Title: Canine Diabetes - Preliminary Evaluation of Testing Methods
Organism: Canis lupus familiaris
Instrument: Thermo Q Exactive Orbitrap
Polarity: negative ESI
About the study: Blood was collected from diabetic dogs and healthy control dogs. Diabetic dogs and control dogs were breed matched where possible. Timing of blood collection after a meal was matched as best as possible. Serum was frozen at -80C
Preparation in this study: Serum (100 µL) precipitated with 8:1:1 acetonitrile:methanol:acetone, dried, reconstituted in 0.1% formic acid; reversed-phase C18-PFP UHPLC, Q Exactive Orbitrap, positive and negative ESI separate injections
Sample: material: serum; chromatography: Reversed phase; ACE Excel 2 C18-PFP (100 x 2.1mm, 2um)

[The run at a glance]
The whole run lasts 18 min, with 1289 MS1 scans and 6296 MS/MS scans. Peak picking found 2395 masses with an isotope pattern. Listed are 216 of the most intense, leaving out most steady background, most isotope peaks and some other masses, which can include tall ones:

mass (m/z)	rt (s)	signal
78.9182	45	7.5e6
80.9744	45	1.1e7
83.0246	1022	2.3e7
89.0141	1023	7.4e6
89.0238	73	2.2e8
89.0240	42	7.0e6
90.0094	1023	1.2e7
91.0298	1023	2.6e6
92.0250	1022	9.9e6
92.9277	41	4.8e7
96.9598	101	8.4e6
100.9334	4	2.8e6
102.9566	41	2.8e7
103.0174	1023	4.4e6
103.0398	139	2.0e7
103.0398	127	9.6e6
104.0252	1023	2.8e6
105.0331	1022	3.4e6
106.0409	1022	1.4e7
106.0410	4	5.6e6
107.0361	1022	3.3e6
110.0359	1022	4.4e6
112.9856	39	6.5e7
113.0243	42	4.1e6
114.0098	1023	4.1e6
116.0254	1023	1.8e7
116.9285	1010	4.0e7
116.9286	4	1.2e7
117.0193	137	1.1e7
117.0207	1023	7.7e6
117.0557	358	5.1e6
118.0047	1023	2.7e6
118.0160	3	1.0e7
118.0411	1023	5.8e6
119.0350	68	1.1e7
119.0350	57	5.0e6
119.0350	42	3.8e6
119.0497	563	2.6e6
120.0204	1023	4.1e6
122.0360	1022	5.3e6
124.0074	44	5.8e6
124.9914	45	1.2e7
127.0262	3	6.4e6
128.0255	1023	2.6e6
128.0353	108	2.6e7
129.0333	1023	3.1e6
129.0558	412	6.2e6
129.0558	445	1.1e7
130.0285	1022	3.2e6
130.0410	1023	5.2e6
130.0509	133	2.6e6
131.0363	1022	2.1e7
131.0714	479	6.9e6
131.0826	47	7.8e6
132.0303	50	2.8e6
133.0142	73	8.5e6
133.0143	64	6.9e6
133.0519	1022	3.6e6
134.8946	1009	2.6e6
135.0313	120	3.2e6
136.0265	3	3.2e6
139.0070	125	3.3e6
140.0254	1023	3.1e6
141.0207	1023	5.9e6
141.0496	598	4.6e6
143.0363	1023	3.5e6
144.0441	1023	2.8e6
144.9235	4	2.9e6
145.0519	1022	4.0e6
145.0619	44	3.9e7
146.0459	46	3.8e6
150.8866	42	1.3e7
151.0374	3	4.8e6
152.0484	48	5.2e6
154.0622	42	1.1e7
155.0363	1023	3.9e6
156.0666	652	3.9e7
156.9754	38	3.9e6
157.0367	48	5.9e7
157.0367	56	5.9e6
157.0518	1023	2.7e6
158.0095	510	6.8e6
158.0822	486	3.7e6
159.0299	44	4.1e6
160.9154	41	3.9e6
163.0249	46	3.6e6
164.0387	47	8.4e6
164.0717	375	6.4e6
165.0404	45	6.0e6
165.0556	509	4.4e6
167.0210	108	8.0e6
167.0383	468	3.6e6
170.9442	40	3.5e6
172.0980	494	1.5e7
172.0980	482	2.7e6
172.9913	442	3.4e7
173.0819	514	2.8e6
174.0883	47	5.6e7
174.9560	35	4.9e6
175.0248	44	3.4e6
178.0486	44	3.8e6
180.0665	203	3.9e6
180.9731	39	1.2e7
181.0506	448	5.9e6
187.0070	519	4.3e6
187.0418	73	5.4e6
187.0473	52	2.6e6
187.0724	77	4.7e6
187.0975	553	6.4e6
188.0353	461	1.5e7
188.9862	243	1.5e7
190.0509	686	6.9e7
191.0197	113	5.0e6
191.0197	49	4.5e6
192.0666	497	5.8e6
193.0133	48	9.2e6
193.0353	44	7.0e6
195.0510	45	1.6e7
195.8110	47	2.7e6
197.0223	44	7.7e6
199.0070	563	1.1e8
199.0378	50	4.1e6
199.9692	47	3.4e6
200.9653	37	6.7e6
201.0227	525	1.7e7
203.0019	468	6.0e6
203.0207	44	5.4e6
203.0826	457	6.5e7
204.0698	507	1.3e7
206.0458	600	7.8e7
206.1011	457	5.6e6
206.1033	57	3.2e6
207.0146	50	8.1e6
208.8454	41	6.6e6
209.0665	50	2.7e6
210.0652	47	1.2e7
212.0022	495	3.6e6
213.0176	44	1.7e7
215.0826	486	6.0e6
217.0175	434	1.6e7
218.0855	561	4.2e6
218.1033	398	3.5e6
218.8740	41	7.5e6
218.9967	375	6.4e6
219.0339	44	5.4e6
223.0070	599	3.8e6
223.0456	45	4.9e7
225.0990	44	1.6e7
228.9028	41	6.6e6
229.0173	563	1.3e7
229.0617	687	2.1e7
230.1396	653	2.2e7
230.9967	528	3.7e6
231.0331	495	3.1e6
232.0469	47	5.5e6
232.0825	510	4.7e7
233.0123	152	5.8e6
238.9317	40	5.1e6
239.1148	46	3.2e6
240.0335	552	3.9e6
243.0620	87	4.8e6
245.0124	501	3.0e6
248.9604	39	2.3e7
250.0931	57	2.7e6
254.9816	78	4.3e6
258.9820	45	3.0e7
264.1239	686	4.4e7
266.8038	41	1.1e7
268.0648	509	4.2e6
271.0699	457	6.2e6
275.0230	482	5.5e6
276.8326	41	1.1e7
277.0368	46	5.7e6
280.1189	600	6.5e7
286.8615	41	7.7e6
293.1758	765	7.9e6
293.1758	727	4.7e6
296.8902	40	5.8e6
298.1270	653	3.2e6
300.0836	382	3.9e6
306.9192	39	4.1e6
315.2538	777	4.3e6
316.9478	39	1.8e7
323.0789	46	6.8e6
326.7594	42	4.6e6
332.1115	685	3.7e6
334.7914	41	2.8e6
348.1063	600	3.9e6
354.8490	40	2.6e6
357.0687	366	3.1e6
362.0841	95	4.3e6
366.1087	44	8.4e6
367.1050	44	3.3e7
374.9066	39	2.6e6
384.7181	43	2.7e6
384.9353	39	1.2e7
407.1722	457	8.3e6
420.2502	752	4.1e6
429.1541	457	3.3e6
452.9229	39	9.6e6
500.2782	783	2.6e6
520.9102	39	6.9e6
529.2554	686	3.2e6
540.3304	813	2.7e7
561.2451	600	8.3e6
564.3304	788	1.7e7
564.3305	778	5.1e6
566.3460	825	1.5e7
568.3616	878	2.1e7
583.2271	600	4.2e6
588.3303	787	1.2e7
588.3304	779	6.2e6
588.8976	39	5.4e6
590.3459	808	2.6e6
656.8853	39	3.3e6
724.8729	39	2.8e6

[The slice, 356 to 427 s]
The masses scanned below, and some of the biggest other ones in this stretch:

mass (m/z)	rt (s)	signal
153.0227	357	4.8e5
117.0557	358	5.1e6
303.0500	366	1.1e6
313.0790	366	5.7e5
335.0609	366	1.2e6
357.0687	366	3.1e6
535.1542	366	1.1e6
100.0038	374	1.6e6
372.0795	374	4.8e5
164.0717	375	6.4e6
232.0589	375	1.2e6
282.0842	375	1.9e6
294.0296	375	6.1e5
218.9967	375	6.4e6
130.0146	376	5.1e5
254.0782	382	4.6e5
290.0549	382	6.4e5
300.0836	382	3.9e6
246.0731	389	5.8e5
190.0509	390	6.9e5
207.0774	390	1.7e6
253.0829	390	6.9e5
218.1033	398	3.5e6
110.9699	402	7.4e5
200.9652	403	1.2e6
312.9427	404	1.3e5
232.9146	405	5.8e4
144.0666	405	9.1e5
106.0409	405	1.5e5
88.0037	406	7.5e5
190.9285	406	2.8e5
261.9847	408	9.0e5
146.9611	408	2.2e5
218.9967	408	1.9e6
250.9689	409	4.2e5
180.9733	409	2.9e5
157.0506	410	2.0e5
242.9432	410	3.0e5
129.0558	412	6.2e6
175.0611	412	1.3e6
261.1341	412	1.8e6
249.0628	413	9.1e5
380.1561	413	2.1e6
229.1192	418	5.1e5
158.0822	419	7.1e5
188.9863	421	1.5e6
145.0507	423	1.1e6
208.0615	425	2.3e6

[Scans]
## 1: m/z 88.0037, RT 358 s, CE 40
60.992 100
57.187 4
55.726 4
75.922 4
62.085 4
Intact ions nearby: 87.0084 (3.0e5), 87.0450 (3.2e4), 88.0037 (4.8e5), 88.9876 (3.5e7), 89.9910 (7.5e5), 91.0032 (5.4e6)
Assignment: Best ion formula, uncertain: C2H2NO3-. Estimated probability 0.54.
Annotated peaks:
  60.992 CHO3- (HCN lost)
Candidates for C2H3NO3 [M-H]-, with the chance of each:
  Oxamic acid, NC(=O)C(=O)O, p=0.41
  other, p=0.59

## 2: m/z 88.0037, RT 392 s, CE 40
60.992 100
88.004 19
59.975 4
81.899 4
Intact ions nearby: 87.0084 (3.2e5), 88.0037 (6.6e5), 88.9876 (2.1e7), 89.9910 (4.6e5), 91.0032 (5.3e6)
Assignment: Best ion formula, uncertain: C2H2NO3-. Estimated probability 0.54.
Annotated peaks:
  88.004 C2H2NO3- (precursor)
  60.992 CHO3- (HCN lost)

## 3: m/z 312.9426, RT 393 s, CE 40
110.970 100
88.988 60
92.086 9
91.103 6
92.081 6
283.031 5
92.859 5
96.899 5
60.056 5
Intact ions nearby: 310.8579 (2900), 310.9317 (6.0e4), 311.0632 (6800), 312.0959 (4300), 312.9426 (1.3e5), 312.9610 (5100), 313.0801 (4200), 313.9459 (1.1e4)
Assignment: Reads as inorganic or metal-containing ion. This scan alone may not settle the call. Estimated probability 0.78.

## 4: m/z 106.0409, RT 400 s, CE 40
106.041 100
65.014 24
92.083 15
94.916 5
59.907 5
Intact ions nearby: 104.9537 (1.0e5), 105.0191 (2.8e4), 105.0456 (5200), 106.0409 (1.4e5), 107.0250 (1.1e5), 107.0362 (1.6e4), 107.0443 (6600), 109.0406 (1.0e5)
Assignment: The ion is C5H4N3-. This scan alone may not settle the call.

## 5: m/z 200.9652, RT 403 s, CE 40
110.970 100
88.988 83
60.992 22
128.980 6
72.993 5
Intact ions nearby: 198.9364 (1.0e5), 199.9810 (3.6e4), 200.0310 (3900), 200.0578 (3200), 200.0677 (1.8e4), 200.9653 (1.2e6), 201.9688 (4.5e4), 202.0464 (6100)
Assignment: Reads as inorganic or metal-containing ion. Estimated probability 0.80.

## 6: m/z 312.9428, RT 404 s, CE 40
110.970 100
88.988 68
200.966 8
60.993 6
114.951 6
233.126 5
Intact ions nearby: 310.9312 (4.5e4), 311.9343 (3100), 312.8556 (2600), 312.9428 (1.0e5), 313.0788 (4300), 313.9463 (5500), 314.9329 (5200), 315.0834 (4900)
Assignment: Reads as inorganic or metal-containing ion. Estimated probability 0.80.

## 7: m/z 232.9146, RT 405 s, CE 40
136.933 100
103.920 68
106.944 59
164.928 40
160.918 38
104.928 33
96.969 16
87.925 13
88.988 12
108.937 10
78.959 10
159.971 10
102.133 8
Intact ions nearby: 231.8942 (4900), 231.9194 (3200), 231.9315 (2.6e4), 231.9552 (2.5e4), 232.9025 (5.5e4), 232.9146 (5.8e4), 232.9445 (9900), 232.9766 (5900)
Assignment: Reads as inorganic or metal-containing ion. Estimated probability 0.65. The spectrum may be mixed.

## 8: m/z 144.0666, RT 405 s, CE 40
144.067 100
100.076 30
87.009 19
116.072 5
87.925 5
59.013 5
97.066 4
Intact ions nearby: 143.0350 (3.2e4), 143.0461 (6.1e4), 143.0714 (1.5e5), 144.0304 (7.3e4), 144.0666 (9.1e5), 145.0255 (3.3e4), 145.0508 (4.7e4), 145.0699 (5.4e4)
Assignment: Likely formula C6H11NO3 ([M-H]-, ion C6H10NO3-). Estimated probability 0.84.
Annotated peaks:
  144.067 C6H10NO3- (precursor)
  116.072 C5H10NO2- (CO lost)
  100.076 C5H10NO- (CO2 lost)
  87.009 C3H3O3- (C3H7N lost)
  59.013 C2H3O2- (C4H7NO lost)
Candidates for C6H11NO3 [M-H]-, with the chance of each:
  4-amino-2-oxohexanoic acid, CCC(N)CC(=O)C(=O)O, p=0.22
  other, p=0.78

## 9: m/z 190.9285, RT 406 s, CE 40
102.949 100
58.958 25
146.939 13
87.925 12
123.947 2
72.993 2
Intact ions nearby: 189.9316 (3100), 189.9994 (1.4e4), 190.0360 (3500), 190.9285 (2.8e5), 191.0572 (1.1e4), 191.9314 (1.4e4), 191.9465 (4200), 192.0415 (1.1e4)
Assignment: Reads as inorganic or metal-containing ion. Estimated probability 0.80.

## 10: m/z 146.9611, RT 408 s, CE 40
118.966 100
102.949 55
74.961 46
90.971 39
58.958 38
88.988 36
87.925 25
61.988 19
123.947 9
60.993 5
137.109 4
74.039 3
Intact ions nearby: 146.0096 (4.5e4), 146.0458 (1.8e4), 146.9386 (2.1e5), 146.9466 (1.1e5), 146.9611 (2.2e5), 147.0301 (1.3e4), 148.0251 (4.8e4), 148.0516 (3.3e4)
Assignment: Reads as inorganic or metal-containing ion. Estimated probability 0.80. The spectrum may be mixed.

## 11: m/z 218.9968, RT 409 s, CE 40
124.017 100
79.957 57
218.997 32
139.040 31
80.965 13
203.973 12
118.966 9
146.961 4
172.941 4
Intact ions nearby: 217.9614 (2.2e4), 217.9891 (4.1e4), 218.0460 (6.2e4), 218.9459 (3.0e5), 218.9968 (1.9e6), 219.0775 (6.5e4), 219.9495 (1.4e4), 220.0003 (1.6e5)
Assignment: Likely formula C7H8O6S ([M-H]-, ion C7H7O6S-). Estimated probability 0.97. Class: Organic sulfuric acids and derivatives.
Annotated peaks:
  218.997 C7H7O6S- (precursor)
  203.973 C6H4O6S-•
  139.040 C7H7O3- (SO3 lost)
  124.017 C6H4O3-•
  80.965 HO3S- (C7H6O3 lost)
Candidates for C7H8O6S [M-H]-, with the chance of each:
  COc1cc(OS(=O)(=O)O)ccc1O (in silico), p=0.13
  (4-hydroxy-2-methoxyphenyl) hydrogen sulfate, COc1cc(O)ccc1OS(=O)(=O)O, p=0.09
  2-methylpyrogallol sulfate, COc1c(O)cccc1OS(=O)(=O)O, p=0.06
  other, p=0.72

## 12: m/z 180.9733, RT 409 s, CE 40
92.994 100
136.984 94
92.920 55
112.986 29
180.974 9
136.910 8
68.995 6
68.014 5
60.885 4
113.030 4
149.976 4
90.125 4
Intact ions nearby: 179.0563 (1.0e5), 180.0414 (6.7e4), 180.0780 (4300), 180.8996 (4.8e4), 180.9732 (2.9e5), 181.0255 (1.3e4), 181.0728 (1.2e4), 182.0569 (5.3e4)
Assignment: Reads as inorganic or metal-containing ion. Estimated probability 0.80.

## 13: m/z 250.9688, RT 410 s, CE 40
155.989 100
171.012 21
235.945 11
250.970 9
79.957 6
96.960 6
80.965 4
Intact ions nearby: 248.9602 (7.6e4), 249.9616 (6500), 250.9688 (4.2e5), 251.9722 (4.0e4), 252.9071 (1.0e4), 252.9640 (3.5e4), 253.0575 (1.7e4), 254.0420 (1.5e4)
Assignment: Likely formula C7H8O6S2 ([M-H]-, ion C7H7O6S2-). Estimated probability 0.99. Class: Organic sulfuric acids and derivatives.
Annotated peaks:
  250.970 C7H7O6S2- (precursor)
  235.945 C6H4O6S2-•
  171.012 C7H7O3S- (SO3 lost)
  155.989 C6H4O3S-•
  96.960 HO4S- (C7H6O2S lost)

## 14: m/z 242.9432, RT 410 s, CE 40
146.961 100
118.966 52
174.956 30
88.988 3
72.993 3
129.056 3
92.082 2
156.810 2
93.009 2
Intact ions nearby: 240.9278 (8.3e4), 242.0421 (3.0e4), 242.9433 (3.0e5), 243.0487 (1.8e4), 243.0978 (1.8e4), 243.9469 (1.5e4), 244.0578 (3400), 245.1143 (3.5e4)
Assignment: Reads as inorganic or metal-containing ion. Estimated probability 0.80.

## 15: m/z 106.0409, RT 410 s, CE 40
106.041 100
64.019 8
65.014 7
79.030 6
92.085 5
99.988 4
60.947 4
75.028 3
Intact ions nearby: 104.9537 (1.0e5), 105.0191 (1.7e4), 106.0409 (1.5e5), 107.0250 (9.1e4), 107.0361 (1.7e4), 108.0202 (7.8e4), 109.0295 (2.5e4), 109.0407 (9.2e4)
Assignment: Likely formula C5H5N3 ([M-H]-, ion C5H4N3-). This scan alone may not settle the call. Estimated probability 0.88.
Annotated peaks:
  106.041 C5H4N3- (precursor)
  79.030 C4H3N2- (HCN lost)
  65.014 C3HN2- (C2H3N lost)
  64.019 C4H2N- (CH2N2 lost)
Candidates for C5H5N3 [M-H]-, with the chance of each:
  2-ethanimidoylpropanedinitrile, CC(=N)C(C#N)C#N, p=0.16
  other, p=0.84

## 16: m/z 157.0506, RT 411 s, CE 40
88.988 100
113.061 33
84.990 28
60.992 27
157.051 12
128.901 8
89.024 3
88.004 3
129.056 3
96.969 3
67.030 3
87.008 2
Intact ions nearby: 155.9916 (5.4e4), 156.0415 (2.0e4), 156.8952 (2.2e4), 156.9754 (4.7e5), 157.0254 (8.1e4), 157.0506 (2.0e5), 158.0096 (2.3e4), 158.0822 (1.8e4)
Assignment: Likely formula C7H10O4 ([M-H]-, ion C7H9O4-). Estimated probability 0.93.
Annotated peaks:
  157.051 C7H9O4- (precursor)
  113.061 C6H9O2- (CO2 lost)
  88.988 C2HO4- (C5H8 lost)
  60.992 CHO3- (C6H8O lost)

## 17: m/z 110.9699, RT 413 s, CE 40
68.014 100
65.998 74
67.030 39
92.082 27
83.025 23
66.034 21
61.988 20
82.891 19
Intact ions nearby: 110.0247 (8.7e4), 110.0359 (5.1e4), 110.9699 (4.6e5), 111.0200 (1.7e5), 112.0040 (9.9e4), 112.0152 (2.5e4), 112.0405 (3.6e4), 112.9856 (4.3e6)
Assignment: No confident match or formula.

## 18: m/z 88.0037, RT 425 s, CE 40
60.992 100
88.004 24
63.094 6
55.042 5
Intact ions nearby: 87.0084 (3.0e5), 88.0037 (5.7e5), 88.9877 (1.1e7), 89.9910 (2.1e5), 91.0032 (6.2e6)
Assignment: Best ion formula, uncertain: C2H2NO3-. Estimated probability 0.54.
Annotated peaks:
  88.004 C2H2NO3- (precursor)
  60.992 CHO3- (HCN lost)
Candidates for C2H3NO3 [M-H]-, with the chance of each:
  Oxamic acid, NC(=O)C(=O)O, p=0.41
  other, p=0.59

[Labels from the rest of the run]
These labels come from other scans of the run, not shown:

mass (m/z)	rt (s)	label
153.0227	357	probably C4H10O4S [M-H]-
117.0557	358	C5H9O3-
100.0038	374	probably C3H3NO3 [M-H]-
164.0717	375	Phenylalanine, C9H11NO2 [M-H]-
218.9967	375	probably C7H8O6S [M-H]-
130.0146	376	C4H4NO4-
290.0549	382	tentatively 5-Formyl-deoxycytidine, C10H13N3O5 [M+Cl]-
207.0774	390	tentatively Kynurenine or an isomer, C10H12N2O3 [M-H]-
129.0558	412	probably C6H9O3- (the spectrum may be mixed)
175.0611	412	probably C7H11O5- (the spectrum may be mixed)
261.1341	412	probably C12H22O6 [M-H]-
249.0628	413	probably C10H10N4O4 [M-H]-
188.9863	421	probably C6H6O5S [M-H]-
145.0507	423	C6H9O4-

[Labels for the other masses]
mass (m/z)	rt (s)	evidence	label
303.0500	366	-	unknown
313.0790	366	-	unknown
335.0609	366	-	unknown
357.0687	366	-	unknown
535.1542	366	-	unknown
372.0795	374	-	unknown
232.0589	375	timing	probably [M-H+HCOONa]- of the molecule that gives 164.0717 (Phenylalanine)
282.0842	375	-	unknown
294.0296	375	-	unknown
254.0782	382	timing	probably [M-H]- of the molecule that gives 290.0549 (tentatively 5-Formyl-deoxycytidine)
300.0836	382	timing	probably [M+HCOO]- of the molecule that gives 290.0549 (tentatively 5-Formyl-deoxycytidine)
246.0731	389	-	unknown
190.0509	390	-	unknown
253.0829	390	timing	probably [M+HCOO]- of the molecule that gives 207.0774 (tentatively Kynurenine or an isomer)
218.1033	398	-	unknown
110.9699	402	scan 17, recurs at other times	unknown (perhaps background, or a peak's tail)
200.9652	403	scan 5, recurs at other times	probably an inorganic or metal-containing ion (perhaps background, or a peak's tail)
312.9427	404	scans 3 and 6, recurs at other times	probably an inorganic or metal-containing ion (perhaps background, or a peak's tail)
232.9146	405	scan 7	probably an inorganic or metal-containing ion
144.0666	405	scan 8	probably C6H11NO3 [M-H]-
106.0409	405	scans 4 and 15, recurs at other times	probably C5H5N3 [M-H]- (perhaps background, or a peak's tail)
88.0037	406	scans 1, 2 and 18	tentatively C2H2NO3-
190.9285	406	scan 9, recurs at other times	probably an inorganic or metal-containing ion (perhaps background, or a peak's tail)
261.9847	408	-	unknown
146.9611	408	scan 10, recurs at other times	probably an inorganic or metal-containing ion (perhaps background, or a peak's tail)
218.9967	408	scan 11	probably C7H8O6S [M-H]-
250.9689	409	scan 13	probably C7H8O6S2 [M-H]-
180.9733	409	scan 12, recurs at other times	probably an inorganic or metal-containing ion (perhaps background, or a peak's tail)
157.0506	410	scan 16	probably C7H10O4 [M-H]-
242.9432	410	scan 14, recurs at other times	probably an inorganic or metal-containing ion (perhaps background, or a peak's tail)
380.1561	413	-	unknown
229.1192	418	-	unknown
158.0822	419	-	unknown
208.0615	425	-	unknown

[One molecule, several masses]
- At 375 s, 2 masses probably come from one molecule, Phenylalanine (C9H11NO2): 164.0717 [M-H]- and 232.0589 [M-H+HCOONa]-.
- At 382 s, 3 masses probably come from one molecule, tentatively 5-Formyl-deoxycytidine (C10H13N3O5): 290.0549 [M+Cl]-, 254.0782 [M-H]- and 300.0836 [M+HCOO]-.
- At 390 s, 2 masses probably come from one molecule, tentatively Kynurenine or an isomer (C10H12N2O3): 207.0774 [M-H]- and 253.0829 [M+HCOO]-.